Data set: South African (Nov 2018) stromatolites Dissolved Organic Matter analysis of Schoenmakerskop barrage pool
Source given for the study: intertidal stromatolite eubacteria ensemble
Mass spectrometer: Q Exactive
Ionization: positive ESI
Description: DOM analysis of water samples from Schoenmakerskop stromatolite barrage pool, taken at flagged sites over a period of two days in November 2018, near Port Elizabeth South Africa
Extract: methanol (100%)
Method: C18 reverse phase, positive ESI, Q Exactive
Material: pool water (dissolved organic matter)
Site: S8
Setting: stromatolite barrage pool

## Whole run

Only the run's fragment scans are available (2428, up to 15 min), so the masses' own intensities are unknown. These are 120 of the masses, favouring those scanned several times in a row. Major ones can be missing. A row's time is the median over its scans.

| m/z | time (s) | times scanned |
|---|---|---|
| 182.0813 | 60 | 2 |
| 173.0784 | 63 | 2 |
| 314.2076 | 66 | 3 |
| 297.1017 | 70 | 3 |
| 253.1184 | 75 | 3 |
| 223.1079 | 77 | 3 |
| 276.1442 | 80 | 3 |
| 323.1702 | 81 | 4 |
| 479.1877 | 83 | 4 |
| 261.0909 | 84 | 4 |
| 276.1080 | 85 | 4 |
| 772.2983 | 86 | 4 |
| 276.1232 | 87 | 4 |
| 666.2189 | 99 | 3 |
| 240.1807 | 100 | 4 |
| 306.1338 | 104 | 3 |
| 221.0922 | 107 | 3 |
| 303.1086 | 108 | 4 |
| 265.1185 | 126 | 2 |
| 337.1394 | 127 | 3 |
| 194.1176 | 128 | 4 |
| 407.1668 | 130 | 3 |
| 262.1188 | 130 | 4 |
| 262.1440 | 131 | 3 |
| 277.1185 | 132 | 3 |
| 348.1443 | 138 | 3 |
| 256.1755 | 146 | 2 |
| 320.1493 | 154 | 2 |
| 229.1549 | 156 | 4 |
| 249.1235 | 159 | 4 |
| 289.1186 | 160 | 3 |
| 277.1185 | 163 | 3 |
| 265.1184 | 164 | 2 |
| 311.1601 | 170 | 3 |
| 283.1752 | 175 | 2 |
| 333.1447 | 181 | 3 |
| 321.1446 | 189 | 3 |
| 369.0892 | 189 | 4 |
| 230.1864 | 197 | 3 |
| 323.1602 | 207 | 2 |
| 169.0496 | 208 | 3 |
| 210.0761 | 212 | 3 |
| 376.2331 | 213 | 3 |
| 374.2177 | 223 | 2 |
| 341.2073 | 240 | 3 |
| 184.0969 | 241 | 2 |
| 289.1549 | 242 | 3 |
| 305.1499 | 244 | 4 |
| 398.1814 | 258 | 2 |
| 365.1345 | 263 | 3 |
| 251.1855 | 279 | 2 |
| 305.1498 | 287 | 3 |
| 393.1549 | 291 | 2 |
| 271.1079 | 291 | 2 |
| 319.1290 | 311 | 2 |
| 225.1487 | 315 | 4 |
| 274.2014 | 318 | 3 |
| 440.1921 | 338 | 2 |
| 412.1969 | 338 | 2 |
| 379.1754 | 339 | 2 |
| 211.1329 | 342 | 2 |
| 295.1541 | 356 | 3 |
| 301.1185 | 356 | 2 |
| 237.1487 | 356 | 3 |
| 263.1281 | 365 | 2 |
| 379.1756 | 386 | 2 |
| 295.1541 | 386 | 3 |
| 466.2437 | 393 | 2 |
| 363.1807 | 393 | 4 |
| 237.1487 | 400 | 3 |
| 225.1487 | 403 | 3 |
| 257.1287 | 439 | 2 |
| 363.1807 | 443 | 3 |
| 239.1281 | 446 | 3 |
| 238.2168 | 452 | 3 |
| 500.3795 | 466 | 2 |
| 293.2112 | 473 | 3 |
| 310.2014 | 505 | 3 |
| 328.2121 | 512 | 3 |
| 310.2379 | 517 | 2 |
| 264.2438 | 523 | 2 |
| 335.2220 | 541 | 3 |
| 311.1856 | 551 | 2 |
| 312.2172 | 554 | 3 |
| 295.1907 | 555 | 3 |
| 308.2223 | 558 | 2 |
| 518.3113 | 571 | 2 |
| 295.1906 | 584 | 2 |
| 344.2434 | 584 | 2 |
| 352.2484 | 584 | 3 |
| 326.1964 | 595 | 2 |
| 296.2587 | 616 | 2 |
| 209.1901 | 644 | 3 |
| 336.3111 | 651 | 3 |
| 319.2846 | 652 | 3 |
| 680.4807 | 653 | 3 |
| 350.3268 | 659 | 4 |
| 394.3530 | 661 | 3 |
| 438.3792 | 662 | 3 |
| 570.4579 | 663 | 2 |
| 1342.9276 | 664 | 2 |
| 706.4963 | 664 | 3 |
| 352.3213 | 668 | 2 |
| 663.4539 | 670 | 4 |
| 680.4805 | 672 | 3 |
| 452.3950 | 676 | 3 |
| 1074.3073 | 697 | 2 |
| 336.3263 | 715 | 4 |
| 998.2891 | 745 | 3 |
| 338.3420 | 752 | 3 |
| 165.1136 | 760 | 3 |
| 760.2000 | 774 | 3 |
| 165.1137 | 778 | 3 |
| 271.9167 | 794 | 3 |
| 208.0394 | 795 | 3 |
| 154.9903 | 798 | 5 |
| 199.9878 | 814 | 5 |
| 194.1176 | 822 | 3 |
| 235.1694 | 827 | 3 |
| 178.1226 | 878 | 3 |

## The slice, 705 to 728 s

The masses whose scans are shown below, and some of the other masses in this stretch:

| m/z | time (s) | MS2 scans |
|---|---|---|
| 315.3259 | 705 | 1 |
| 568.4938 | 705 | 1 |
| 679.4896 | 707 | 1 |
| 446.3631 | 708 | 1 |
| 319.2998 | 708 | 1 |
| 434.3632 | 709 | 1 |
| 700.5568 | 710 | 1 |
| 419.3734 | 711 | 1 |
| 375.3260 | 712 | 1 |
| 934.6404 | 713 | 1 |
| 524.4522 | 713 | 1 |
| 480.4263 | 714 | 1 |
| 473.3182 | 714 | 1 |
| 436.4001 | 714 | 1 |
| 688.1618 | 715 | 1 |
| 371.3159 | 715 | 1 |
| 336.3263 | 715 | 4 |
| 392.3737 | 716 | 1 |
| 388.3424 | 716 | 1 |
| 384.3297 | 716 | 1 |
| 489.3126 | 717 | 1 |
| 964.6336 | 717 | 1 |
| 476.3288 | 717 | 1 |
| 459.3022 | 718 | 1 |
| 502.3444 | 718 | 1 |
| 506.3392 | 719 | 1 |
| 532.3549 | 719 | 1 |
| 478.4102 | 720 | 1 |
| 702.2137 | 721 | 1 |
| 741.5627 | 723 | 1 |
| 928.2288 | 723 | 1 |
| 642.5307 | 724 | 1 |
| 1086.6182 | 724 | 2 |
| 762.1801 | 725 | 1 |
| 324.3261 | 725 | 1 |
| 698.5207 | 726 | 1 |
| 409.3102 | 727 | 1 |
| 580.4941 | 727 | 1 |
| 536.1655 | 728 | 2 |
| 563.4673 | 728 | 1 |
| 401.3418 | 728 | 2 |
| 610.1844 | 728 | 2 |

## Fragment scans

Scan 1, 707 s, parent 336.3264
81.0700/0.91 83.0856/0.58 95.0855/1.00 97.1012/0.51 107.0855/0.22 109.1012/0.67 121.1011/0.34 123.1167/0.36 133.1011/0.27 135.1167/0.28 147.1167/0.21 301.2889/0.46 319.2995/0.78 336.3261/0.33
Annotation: Fragment formulas: 95.0855 C7H11+, 81.0700 C6H9+. C22H42NO+; most likely C22H41NO as [M+H]+. No structure assigned. Estimated probability 0.95.

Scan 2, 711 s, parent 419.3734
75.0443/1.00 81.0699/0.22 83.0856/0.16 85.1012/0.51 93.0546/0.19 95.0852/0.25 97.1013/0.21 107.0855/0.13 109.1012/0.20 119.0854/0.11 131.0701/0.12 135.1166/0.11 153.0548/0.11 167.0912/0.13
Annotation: Assigned product ions: 95.0852 C7H11+, 85.1012 C6H13+, 81.0699 C6H9+, 75.0443 C3H7O2+. Tentatively 3-(2-hydroxy-3-octadecoxypropoxy)propane-1,2-diol, CCCCCCCCCCCCCCCCCCOCC(O)COCC(O)CO or a related isomer (C24H50O5, [M+H]+). Estimated probability 0.51.
Ranked candidates for C24H50O5 [M+H]+:
3-(2-hydroxy-3-octadecoxypropoxy)propane-1,2-diol, CCCCCCCCCCCCCCCCCCOCC(O)COCC(O)CO (28%)
CC(C)CCCCCCCCCCCCCCCOCC(O)COCC(O)CO (14%)
not listed (58%)

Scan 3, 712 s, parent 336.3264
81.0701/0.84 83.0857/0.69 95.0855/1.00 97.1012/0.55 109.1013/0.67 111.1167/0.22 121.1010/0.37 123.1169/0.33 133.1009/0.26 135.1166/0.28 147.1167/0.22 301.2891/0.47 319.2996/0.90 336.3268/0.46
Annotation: Peaks explained: 319.2996 C22H39O+, 95.0855 C7H11+, 81.0701 C6H9+. C22H42NO+; most likely C22H41NO as [M+H]+. No structure assigned. Estimated probability 0.95.

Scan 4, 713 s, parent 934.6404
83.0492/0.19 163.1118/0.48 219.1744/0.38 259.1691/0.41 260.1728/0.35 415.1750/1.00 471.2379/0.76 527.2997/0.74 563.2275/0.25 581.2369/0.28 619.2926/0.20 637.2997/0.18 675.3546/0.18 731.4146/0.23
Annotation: Fragments: 527.2997 C31H43O7+, 471.2379 C27H35O7+, 415.1750 C23H27O7+. Likely CC(C)(C)c1cc(CCC(=O)OCC(CO)(COC(=O)CCc2cc(C(C)(C)C)c(O)c(C(C)(C)C)c2)COC(=O)CCc2cc(C(C)(C)C)c(O)c(C(C)(C)C)c2)cc(C(C)(C)C)c1O (C56H84O10, [M+NH4]+). Estimated probability 0.73.
Ranked candidates for C56H84O10 [M+NH4]+:
CC(C)(C)c1cc(CCC(=O)OCC(CO)(COC(=O)CCc2cc(C(C)(C)C)c(O)c(C(C)(C)C)c2)COC(=O)CCc2cc(C(C)(C)C)c(O)c(C(C)(C)C)c2)cc(C(C)(C)C)c1O (73%)
not listed (27%)

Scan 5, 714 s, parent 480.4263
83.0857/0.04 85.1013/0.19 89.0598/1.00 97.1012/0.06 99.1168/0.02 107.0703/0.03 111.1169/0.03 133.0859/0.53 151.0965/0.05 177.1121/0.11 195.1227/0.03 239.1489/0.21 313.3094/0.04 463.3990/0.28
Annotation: Losses from the precursor: NH3 to 463.3990. Assigned product ions: 463.3990 C26H55O6+, 239.1489 C10H23O6+, 97.1012 C7H13+, 85.1013 C6H13+. Tentatively 2-[2-[2-[2-(2-hexadecoxyethoxy)ethoxy]ethoxy]ethoxy]ethanol, CCCCCCCCCCCCCCCCOCCOCCOCCOCCOCCO or a related isomer (C26H54O6, [M+NH4]+). Estimated probability 0.69.

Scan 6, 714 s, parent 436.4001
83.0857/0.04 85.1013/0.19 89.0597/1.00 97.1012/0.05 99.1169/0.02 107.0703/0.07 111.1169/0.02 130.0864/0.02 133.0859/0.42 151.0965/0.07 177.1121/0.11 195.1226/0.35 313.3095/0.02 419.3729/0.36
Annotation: Comes out with scan 2, and the two masses fit one molecule, C24H50O5, as [M+H]+ there and [M+NH4]+ here. Going by this scan only: Losses from the precursor: NH3 to 419.3729. Assigned product ions: 419.3729 C24H51O5+, 195.1226 C8H19O5+, 107.0703 C4H11O3+, 85.1013 C6H13+. Likely 2-[2-[2-(2-hexadecoxyethoxy)ethoxy]ethoxy]ethanol, CCCCCCCCCCCCCCCCOCCOCCOCCOCCO or a close isomer (C24H50O5, [M+NH4]+). Estimated probability 0.73.

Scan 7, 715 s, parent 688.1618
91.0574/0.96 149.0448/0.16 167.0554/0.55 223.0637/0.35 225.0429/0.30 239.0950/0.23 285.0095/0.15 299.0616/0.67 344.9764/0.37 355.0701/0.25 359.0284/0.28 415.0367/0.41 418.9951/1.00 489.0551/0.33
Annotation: Likely siloxane background ion. Estimated probability 0.95.

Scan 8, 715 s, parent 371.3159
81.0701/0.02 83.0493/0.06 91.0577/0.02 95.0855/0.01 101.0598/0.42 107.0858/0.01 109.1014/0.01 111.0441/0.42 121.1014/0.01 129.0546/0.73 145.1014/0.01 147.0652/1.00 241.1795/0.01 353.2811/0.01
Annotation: Fragments: 241.1795 C14H25O3+, 147.0652 C6H11O4+, 129.0546 C6H9O3+, 111.0441 C6H7O2+, 101.0598 C5H9O2+. Di(2-ethylhexyl) adipate, C22H42O4, [M+H]+, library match (level 2). SMILES CCCCC(CC)COC(=O)CCCCC(=O)OCC(CC)CCCC

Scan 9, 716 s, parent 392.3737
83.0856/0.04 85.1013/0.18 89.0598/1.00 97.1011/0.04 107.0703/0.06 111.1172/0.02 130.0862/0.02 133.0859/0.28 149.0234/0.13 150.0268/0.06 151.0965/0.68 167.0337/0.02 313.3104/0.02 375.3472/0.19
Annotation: Losses from the precursor: NH3 to 375.3472. Fragment formulas: 375.3472 C22H47O4+, 151.0965 C6H15O4+, 107.0703 C4H11O3+, 85.1013 C6H13+. Likely 2-[2-(2-hexadecoxyethoxy)ethoxy]ethanol, CCCCCCCCCCCCCCCCOCCOCCOCCO or a close isomer (C22H46O4, [M+NH4]+). Estimated probability 0.71.

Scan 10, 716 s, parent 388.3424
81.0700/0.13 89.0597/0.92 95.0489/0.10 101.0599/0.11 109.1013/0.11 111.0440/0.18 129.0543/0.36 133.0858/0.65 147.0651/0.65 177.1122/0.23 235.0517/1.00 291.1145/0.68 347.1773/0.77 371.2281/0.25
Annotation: Comes out with scan 8, and together they fit one molecule, C22H42O4, as [M+H]+ there and [M+NH4]+ here. So this ion is probably C22H46NO4+.

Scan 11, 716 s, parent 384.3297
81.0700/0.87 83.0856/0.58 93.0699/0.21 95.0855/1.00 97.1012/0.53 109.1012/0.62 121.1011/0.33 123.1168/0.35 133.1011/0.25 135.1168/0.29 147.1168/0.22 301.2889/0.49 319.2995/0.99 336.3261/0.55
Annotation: Assigned ions: 319.2995 C22H39O+, 95.0855 C7H11+. C23H46NOS+; most likely C23H45NOS as [M+H]+. No structure assigned. Estimated probability 0.85.

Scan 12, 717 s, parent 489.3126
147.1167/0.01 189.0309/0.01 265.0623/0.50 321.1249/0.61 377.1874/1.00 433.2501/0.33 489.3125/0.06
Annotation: Fragment formulas: 377.1874 C21H30O4P+, 321.1249 C17H22O4P+. C29H46O4P+; most likely C29H45O4P as [M+H]+. No structure assigned. Estimated probability 0.95.

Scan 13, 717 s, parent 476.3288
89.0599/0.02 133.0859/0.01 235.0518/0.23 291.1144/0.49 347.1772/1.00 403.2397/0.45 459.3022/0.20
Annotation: Losses from the precursor: NH3 to 459.3022. Fragment formulas: 459.3022 C28H44O3P+, 403.2397 C24H36O3P+, 347.1772 C20H28O3P+, 291.1144 C16H20O3P+, 235.0518 C12H12O3P+. [M+NH4]+ of C28H43O3P; best candidate, uncertain: bis(2,4-ditert-butylphenyl) hydrogen phosphite, CC(C)(C)c1ccc(OP(O)Oc2ccc(C(C)(C)C)cc2C(C)(C)C)c(C(C)(C)C)c1. Estimated probability 0.57. Likely class: Benzene and substituted derivatives.
Ranked candidates for C28H43O3P [M+NH4]+:
bis(2,4-ditert-butylphenyl) hydrogen phosphite, CC(C)(C)c1ccc(OP(O)Oc2ccc(C(C)(C)C)cc2C(C)(C)C)c(C(C)(C)C)c1 (57%)
not listed (43%)

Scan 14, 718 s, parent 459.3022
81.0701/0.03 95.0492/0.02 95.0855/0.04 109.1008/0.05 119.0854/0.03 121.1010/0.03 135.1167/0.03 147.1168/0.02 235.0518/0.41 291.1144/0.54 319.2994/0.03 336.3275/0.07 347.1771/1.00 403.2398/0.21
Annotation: Elutes with scan 13, and together they fit one molecule, C28H43O3P, as [M+NH4]+ there and [M+H]+ here. So this ion is probably C28H44O3P+.
Ranked candidates for C28H43O3P [M+H]+:
bis(2,4-ditert-butylphenyl) hydrogen phosphite, CC(C)(C)c1ccc(OP(O)Oc2ccc(C(C)(C)C)cc2C(C)(C)C)c(C(C)(C)C)c1 (49%)
bis(3,5-ditert-butylphenyl) hydrogen phosphite, CC(C)(C)c1cc(OP(O)Oc2cc(C(C)(C)C)cc(C(C)(C)C)c2)cc(C(C)(C)C)c1 (3%)
bis(3,4-ditert-butylphenyl) hydrogen phosphite, CC(C)(C)c1ccc(OP(O)Oc2ccc(C(C)(C)C)c(C(C)(C)C)c2)cc1C(C)(C)C (3%)
not listed (45%)

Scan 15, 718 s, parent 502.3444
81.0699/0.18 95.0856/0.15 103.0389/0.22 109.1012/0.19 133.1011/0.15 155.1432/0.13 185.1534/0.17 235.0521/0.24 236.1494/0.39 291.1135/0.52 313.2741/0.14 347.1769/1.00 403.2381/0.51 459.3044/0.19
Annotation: By mass alone: 155.1432 C10H19O+, 109.1012 C8H13+, 103.0389 C4H7O3+, 95.0856 C7H11+, 81.0699 C6H9+.

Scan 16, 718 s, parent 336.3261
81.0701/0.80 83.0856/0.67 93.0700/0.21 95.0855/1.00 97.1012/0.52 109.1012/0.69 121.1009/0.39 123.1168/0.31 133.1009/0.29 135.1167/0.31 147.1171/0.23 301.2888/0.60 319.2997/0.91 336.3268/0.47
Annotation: Fragments: 319.2997 C22H39O+, 95.0855 C7H11+. Ion formula C22H42NO+; adduct and structure open. Estimated probability 0.99.

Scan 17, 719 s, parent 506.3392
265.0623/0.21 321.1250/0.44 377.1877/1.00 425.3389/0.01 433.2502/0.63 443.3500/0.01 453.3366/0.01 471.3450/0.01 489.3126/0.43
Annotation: Elutes with scan 12, and the two masses fit one molecule, C29H45O4P, as [M+H]+ there and [M+NH4]+ here. Losses from the precursor: NH3 to 489.3126. Fragment formulas: 489.3126 C29H46O4P+, 433.2502 C25H38O4P+, 377.1877 C21H30O4P+, 321.1250 C17H22O4P+, 265.0623 C13H14O4P+. [M+NH4]+ of C29H45O4P; best candidate, uncertain: bis(2,4-ditert-butylphenyl) methyl phosphate, COP(=O)(Oc1ccc(C(C)(C)C)cc1C(C)(C)C)Oc1ccc(C(C)(C)C)cc1C(C)(C)C. Estimated probability 0.64.
Ranked candidates for C29H45O4P [M+NH4]+:
bis(2,4-ditert-butylphenyl) methyl phosphate, COP(=O)(Oc1ccc(C(C)(C)C)cc1C(C)(C)C)Oc1ccc(C(C)(C)C)cc1C(C)(C)C (64%)
not listed (36%)

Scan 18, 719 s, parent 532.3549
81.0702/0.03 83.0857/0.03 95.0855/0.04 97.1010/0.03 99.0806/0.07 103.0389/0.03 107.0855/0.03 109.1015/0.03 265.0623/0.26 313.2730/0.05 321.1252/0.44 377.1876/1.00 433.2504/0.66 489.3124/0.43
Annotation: By mass alone: 99.0806 C6H11O+. Tentative formulas, best first: C31H51NO4P+ 0.26.

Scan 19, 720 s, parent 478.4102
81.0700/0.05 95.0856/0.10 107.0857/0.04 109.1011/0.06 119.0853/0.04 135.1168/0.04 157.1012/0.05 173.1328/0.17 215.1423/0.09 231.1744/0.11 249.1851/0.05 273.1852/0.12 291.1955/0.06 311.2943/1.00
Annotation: Peaks explained: 231.1744 C16H23O+, 215.1423 C15H19O+, 173.1328 C13H17+, 157.1012 C12H13+, 109.1011 C8H13+, 95.0856 C7H11+. Ion formula C26H56NO6+; adduct and structure open. Some main peaks are unassigned, so the spectrum may be mixed.

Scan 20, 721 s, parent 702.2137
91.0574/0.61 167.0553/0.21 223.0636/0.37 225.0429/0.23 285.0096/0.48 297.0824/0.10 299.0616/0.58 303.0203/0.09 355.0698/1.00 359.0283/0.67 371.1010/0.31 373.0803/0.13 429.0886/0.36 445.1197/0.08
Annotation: Likely siloxane background ion. Estimated probability 0.95.

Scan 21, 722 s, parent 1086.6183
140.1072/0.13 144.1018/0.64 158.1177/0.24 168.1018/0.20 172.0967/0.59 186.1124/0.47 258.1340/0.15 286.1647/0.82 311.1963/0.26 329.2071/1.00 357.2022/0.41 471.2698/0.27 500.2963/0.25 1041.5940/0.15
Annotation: Losses from the precursor: CH3NO to 1041.5940. Assigned product ions: 329.2071 C16H29N2O5+, 286.1647 C14H24NO5+, 144.1018 C7H14NO2+. Tentatively CCC1NC(=O)C(C)OC(=O)C(C(C)C)NC(=O)C(C(C)C)OC(=O)C(C(C)C)NC(=O)C(C)OC(=O)C(C(C)C)NC(=O)C(C(C)C)OC(=O)C(C(C)C)NC(=O)C(C)OC(=O)C(C)NC(=O)C(C(C)C)OC1=O or a related isomer (C51H84N6O18, [M+NH4]+). Estimated probability 0.51. Likely class: Peptidomimetics.

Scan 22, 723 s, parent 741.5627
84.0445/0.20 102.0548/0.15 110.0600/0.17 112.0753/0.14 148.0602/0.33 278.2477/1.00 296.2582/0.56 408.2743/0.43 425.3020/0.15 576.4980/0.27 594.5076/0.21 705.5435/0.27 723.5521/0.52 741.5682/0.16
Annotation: Assigned product ions: 296.2582 C18H34NO2+, 278.2477 C18H32NO+. Ion formula probably C41H77N2O9+. Estimated probability 0.65.

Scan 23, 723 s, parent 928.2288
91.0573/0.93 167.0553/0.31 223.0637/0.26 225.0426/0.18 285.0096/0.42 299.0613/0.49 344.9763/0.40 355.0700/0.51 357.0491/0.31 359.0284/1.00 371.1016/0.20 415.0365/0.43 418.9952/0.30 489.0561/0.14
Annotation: Likely siloxane background ion. Estimated probability 0.95.

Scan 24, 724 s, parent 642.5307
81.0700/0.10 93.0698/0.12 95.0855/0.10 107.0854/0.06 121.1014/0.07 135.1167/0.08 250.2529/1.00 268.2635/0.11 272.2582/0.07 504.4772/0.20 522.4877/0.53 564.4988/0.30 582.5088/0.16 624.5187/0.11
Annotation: Fragment formulas: 582.5088 C35H68NO5+, 564.4988 C35H66NO4+, 522.4877 C33H64NO3+, 504.4772 C33H62NO2+, 250.2529 C17H32N+, 93.0698 C7H9+. C37H72NO7+; most likely C37H71NO7 as [M+H]+. No structure assigned. Estimated probability 0.99.

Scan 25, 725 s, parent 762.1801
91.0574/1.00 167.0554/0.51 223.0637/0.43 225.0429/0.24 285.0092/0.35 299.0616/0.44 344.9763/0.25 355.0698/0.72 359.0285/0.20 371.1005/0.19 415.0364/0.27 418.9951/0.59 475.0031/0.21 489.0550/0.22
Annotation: Likely siloxane background ion. Estimated probability 0.95.

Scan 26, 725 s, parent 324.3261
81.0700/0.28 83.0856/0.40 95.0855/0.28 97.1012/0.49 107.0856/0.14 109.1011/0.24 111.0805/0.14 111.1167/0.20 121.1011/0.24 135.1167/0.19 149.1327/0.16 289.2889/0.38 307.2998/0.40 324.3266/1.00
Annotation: Losses from the precursor: NH3 to 307.2998, H2O + NH3 to 289.2889. Assigned product ions: 307.2998 C21H39O+, 289.2889 C21H37+, 97.1012 C7H13+, 95.0855 C7H11+, 83.0856 C6H11+, 81.0700 C6H9+. Likely the lipid FA 21:1 amide (C21H41NO, [M+H]+). Estimated probability 0.72.

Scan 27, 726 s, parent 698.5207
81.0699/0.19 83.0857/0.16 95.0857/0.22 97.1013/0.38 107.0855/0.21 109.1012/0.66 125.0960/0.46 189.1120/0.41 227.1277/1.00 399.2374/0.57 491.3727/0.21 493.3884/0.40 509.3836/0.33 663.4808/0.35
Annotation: Peaks explained: 399.2374 C21H35O7+, 227.1277 C12H19O4+, 125.0960 C8H13O+, 109.1012 C8H13+. Ion formula probably C39H72NO9+.

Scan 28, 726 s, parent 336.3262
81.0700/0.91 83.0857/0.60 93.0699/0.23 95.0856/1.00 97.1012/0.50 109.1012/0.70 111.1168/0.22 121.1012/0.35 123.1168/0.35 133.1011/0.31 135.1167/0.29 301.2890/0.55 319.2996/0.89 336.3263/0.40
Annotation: Fragment formulas: 319.2996 C22H39O+, 301.2890 C22H37+, 109.1012 C8H13+, 95.0856 C7H11+, 83.0857 C6H11+, 81.0700 C6H9+. C22H42NO+; most likely C22H41NO as [M+H]+. No structure assigned. Estimated probability 0.95.

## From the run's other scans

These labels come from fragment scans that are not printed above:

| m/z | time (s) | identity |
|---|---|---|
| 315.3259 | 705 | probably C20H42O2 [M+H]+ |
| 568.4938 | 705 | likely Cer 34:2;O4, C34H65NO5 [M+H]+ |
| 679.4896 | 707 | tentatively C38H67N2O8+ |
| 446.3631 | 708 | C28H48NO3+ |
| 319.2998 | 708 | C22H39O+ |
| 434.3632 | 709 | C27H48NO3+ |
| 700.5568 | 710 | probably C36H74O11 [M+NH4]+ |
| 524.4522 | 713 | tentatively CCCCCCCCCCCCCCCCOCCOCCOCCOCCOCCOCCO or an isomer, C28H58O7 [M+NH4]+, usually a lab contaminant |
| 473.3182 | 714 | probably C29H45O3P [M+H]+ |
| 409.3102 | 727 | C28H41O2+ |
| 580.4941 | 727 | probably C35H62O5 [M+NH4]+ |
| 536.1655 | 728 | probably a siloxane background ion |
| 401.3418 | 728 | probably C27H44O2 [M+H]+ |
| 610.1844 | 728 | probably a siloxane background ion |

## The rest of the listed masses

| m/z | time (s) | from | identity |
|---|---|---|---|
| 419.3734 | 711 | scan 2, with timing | tentatively 3-(2-hydroxy-3-octadecoxypropoxy)propane-1,2-diol or an isomer, C24H50O5 [M+H]+, usually a lab contaminant, though it may just be [M+H]+ of the molecule that gives 436.4001 (C24H50O5), usually a lab contaminant |
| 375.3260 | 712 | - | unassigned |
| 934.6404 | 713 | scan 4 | likely CC(C)(C)c1cc(CCC(=O)OCC(CO)(COC(=O)CCc2cc(C(C)(C)C)c(O)c(C(C)(C)C)c2)COC(=O)CCc2cc(C(C)(C)C)c(O)c(C(C)(C)C)c2)cc(C(C)(C)C)c1O, C56H84O10 [M+NH4]+, usually a lab contaminant |
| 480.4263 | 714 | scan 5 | tentatively 2-[2-[2-[2-(2-hexadecoxyethoxy)ethoxy]ethoxy]ethoxy]ethanol or an isomer, C26H54O6 [M+NH4]+, usually a lab contaminant |
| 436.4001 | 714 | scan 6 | likely 2-[2-[2-(2-hexadecoxyethoxy)ethoxy]ethoxy]ethanol or an isomer, C24H50O5 [M+NH4]+, usually a lab contaminant |
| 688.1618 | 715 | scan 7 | probably a siloxane background ion |
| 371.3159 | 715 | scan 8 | putatively Di(2-ethylhexyl) adipate, C22H42O4 [M+H]+, usually a lab contaminant |
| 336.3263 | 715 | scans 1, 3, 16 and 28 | probably C22H41NO [M+H]+ |
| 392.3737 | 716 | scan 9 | likely 2-[2-(2-hexadecoxyethoxy)ethoxy]ethanol or an isomer, C22H46O4 [M+NH4]+, usually a lab contaminant |
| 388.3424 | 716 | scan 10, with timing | probably [M+NH4]+ of the molecule that gives 371.3159 (putatively Di(2-ethylhexyl) adipate), usually a lab contaminant |
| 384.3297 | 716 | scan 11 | probably C23H45NOS [M+H]+ |
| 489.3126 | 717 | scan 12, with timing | probably [M+H]+ of the molecule that gives 506.3392 (tentatively bis(2,4-ditert-butylphenyl) methyl phosphate), usually a lab contaminant |
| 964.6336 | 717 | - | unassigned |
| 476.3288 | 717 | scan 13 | tentatively bis(2,4-ditert-butylphenyl) hydrogen phosphite, C28H43O3P [M+NH4]+, usually a lab contaminant |
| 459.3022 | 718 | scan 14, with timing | probably [M+H]+ of the molecule that gives 476.3288 (C28H43O3P), usually a lab contaminant |
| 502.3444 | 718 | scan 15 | unassigned |
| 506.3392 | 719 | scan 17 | tentatively bis(2,4-ditert-butylphenyl) methyl phosphate, C29H45O4P [M+NH4]+, usually a lab contaminant |
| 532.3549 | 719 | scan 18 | unassigned |
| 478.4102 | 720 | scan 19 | probably C26H56NO6+ (the spectrum may be mixed) |
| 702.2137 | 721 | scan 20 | probably a siloxane background ion |
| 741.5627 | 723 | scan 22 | tentatively C41H77N2O9+ |
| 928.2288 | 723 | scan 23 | probably a siloxane background ion |
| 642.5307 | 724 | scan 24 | probably C37H71NO7 [M+H]+ |
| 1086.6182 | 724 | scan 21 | tentatively CCC1NC(=O)C(C)OC(=O)C(C(C)C)NC(=O)C(C(C)C)OC(=O)C(C(C)C)NC(=O)C(C)OC(=O)C(C(C)C)NC(=O)C(C(C)C)OC(=O)C(C(C)C)NC(=O)C(C)OC(=O)C(C)NC(=O)C(C(C)C)OC1=O or an isomer, C51H84N6O18 [M+NH4]+ |
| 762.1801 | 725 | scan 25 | probably a siloxane background ion |
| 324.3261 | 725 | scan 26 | likely FA 21:1 amide, C21H41NO [M+H]+ |
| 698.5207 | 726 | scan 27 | tentatively C39H72NO9+ |
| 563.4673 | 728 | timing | probably [M+H]+ of the molecule that gives 580.4941 (C35H62O5) |

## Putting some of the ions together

- At 715 s, 2 masses probably come from one molecule, putatively Di(2-ethylhexyl) adipate (C22H42O4), usually a lab contaminant: 371.3159 [M+H]+ and 388.3424 [M+NH4]+.
- At 717 s, 2 masses probably come from one molecule, tentatively bis(2,4-ditert-butylphenyl) hydrogen phosphite (C28H43O3P), usually a lab contaminant: 476.3288 [M+NH4]+ and 459.3022 [M+H]+.
- At 719 s, 2 masses probably come from one molecule, tentatively bis(2,4-ditert-butylphenyl) methyl phosphate (C29H45O4P), usually a lab contaminant: 506.3392 [M+NH4]+ and 489.3126 [M+H]+.
- At 727 s, 2 masses probably come from one molecule, C35H62O5: 580.4941 [M+NH4]+ and 563.4673 [M+H]+.